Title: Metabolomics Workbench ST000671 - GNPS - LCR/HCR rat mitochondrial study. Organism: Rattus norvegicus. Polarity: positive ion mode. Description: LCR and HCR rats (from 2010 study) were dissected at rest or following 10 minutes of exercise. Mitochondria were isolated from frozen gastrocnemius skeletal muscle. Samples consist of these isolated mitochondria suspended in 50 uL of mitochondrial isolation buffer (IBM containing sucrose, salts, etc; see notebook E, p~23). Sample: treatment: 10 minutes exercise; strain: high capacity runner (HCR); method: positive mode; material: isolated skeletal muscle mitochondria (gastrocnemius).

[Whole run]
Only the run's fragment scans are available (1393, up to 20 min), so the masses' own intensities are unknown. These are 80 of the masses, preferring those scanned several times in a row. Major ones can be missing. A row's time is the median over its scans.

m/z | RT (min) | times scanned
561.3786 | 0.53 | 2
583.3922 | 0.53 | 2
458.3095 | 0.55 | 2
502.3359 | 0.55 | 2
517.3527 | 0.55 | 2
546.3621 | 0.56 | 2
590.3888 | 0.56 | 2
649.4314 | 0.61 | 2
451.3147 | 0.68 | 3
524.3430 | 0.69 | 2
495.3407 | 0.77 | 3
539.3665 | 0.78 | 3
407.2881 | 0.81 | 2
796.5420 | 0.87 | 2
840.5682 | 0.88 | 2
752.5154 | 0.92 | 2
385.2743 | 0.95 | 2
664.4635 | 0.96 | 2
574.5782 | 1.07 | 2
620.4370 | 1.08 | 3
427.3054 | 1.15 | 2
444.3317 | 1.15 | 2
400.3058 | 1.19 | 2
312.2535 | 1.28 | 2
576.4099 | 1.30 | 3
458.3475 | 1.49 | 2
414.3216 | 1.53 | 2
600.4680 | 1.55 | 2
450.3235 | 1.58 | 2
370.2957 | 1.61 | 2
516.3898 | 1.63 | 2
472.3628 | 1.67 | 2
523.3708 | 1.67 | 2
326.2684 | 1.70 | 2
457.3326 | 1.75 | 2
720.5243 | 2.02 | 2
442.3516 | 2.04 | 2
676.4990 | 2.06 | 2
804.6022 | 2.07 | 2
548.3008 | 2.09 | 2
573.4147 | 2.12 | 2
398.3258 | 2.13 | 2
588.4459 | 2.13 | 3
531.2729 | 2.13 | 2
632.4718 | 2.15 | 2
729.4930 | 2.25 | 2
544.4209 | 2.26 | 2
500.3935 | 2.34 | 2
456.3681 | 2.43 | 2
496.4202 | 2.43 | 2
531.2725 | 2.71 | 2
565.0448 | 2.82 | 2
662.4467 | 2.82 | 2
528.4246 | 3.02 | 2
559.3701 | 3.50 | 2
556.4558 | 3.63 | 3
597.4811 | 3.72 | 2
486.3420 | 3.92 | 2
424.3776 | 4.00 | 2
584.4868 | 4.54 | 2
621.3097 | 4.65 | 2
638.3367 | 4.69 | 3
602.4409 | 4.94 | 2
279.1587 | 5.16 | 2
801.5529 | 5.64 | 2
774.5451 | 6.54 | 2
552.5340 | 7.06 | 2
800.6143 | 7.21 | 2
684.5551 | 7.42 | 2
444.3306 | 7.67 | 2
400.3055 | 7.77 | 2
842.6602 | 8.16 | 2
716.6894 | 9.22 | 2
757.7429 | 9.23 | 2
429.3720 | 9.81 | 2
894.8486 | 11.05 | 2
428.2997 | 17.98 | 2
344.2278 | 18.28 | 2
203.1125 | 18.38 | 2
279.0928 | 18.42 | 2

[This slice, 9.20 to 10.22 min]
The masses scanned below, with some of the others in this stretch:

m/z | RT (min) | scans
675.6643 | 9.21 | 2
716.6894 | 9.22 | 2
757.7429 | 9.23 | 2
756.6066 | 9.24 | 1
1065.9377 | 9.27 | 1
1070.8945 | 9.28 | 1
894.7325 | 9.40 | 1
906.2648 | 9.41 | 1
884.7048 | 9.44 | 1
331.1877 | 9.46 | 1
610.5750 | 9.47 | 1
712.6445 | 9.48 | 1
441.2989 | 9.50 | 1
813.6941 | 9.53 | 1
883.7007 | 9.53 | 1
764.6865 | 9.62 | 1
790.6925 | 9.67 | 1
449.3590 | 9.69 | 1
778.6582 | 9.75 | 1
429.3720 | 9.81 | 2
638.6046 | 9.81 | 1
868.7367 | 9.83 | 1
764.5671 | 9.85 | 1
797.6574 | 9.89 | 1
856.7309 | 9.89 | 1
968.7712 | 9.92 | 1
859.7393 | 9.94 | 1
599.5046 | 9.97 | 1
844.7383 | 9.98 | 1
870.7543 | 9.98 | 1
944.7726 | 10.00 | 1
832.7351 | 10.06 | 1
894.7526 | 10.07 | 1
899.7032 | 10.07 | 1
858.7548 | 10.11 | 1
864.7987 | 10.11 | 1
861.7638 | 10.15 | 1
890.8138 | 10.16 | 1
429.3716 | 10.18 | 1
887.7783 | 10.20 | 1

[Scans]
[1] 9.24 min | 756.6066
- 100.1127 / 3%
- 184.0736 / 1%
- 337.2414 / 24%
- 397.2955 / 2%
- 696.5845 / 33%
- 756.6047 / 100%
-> Losses from the precursor: C2H4O2 to 696.5845. Low-mass fragments fit 100.1127 C6H14N+.

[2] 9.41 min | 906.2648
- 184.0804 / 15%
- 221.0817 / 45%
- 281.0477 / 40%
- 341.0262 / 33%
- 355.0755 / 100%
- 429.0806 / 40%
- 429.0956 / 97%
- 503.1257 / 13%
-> Likely siloxane background ion. This scan alone may not settle the call.

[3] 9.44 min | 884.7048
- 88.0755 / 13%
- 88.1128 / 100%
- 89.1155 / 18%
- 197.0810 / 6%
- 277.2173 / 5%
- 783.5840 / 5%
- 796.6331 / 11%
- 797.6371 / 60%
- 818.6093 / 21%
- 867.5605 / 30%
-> Low-mass fragments fit 88.1128 C5H14N+, 88.0755 C4H10NO+.

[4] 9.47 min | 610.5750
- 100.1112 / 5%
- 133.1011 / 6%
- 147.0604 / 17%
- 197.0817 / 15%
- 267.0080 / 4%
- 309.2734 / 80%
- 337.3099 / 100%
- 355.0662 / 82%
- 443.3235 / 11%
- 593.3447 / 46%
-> Low-mass fragments fit 133.1011 C10H13+, 100.1112 C6H14N+.

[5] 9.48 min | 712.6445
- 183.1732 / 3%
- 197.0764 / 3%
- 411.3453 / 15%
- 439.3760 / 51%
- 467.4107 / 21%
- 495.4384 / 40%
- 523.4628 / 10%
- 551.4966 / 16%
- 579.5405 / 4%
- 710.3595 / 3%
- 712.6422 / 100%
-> Ion formula C43H86NO6+; adduct and structure open.
Assigned peaks: m/z 712.6422 C43H86NO6+ precursor | m/z 495.4384 C31H59O4+ | m/z 467.4107 C29H55O4+ | m/z 439.3760 C27H51O4+ | m/z 411.3453 C25H47O4+

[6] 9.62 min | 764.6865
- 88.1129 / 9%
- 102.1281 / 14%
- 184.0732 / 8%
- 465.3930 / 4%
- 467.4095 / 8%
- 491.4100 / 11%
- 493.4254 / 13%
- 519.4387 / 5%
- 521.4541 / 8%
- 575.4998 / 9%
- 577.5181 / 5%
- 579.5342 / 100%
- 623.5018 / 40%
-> Low-mass fragments fit 102.1281 C6H16N+, 88.1129 C5H14N+.

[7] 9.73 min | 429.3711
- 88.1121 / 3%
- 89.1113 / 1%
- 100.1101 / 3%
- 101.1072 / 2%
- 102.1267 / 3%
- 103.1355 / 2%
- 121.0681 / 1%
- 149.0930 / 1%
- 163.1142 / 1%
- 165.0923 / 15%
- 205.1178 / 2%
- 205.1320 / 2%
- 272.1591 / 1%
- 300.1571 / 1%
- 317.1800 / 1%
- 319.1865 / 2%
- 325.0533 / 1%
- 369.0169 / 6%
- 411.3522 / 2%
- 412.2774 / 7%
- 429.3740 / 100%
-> Best ion formula, uncertain: C29H49O2+.

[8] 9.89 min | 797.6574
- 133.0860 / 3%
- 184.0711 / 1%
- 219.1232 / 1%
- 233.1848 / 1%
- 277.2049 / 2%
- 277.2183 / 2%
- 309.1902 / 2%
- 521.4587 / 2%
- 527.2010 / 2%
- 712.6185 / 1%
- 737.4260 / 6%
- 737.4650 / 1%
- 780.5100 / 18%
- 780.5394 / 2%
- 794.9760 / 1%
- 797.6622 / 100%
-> Best ion formula, uncertain: C49H90NaO6+. This ion alone may not settle the call.

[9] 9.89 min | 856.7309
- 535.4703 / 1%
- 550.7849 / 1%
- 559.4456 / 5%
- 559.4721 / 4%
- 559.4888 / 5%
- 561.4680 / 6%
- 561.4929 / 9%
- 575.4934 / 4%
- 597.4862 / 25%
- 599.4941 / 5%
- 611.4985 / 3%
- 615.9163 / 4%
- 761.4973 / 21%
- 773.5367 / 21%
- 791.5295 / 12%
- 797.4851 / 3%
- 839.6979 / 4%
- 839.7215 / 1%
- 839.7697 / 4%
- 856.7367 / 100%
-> Ion formula C54H98NO6+; adduct and structure open. This scan alone may not settle the call.

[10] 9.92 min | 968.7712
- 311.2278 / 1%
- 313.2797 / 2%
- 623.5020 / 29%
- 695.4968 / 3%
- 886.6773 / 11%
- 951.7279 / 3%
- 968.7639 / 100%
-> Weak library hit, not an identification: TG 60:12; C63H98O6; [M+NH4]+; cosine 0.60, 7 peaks.

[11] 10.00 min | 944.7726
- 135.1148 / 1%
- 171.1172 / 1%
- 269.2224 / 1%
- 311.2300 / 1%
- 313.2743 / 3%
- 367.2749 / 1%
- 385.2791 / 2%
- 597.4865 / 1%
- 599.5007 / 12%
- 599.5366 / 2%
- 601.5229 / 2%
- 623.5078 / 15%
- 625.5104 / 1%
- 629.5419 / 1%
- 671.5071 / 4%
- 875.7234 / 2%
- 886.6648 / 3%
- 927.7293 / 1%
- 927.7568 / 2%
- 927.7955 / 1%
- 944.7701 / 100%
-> Ion formula C61H102NO6+; adduct and structure open.
Assigned peaks: m/z 944.7701 C61H102NO6+ precursor | m/z 671.5071 C45H67O4+ | m/z 599.5007 C39H67O4+ | m/z 597.4865 C39H65O4+ | m/z 385.2791 C28H35N+• | m/z 313.2743 C19H37O3+ | m/z 171.1172 C13H15+

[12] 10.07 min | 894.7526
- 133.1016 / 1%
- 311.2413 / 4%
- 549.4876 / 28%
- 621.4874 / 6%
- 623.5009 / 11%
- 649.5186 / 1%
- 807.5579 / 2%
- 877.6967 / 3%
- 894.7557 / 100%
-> Level 3: TG 54:7 | C57H96O6 | [M+NH4]+.
Assigned peaks: m/z 894.7557 C57H100NO6+ precursor | m/z 649.5186 C43H69O4+ | m/z 623.5009 C41H67O4+ | m/z 621.4874 C41H65O4+ | m/z 549.4876 C35H65O4+ | m/z 133.1016 C10H13+

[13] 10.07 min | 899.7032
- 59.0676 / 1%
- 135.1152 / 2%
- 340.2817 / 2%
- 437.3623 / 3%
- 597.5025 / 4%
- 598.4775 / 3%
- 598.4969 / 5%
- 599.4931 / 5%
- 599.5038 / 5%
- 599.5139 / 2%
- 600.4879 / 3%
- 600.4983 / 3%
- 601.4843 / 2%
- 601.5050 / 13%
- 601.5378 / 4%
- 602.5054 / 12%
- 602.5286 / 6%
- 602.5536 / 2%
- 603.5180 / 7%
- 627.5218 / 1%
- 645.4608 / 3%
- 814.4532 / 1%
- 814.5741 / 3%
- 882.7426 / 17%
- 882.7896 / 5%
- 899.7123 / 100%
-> Appears at about the same time as scan 12, and together they fit one molecule, C57H96O6, as [M+NH4]+ there and [M+Na]+ here. The ion is then C57H96NaO6+.

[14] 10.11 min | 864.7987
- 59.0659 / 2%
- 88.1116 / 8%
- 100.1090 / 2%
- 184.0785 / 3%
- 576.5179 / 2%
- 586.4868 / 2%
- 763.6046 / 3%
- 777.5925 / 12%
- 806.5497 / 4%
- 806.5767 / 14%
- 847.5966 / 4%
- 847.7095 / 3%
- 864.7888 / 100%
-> Best ion formula, uncertain: C54H106NO6+.

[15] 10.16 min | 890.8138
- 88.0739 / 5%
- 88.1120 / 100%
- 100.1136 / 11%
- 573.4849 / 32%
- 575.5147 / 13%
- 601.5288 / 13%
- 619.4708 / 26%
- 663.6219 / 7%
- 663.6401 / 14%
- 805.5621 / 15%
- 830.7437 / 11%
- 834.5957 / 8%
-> Best ion formula, uncertain: C56H108NO6+.

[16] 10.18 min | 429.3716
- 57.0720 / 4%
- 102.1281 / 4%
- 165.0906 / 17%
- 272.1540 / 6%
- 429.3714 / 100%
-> Best ion formula, uncertain: C29H49O2+.
Assigned peaks: m/z 429.3714 C29H49O2+ precursor | m/z 165.0906 C10H13O2+

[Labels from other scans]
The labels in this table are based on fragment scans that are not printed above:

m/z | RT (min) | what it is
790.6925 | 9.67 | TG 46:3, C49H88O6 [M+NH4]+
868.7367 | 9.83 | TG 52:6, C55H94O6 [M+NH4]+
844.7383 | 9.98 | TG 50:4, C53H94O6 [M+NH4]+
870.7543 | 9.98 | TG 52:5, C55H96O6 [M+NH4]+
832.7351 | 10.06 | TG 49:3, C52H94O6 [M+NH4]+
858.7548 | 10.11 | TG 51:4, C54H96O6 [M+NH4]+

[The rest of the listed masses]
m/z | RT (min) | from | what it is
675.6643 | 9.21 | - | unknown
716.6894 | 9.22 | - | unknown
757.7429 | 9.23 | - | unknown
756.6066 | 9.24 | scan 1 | unknown
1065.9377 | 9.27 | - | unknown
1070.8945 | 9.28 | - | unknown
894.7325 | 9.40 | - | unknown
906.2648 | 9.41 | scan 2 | probably a siloxane background ion
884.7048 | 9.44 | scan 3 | unknown
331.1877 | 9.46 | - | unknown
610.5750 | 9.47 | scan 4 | unknown
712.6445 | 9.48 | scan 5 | C43H86NO6+
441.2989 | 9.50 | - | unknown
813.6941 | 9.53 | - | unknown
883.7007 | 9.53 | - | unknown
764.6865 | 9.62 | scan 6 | unknown
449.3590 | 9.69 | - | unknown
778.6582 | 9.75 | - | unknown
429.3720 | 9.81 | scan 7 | tentatively C29H49O2+
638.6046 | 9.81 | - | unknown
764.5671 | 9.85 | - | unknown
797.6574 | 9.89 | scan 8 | tentatively C49H90NaO6+
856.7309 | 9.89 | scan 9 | probably C54H98NO6+
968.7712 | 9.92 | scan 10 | unknown
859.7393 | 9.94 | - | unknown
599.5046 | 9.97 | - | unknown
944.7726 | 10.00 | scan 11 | C61H102NO6+
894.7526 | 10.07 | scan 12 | TG 54:7, C57H96O6 [M+NH4]+
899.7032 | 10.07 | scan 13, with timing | probably [M+Na]+ of the molecule that gives 894.7526 (TG 54:7)
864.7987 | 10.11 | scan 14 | tentatively C54H106NO6+
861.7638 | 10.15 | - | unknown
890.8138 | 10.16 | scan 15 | tentatively C56H108NO6+
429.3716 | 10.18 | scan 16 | tentatively C29H49O2+
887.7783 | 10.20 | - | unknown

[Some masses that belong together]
- At 10.07 min, 2 masses probably come from one molecule, TG 54:7 (C57H96O6): 894.7526 [M+NH4]+ and 899.7032 [M+Na]+.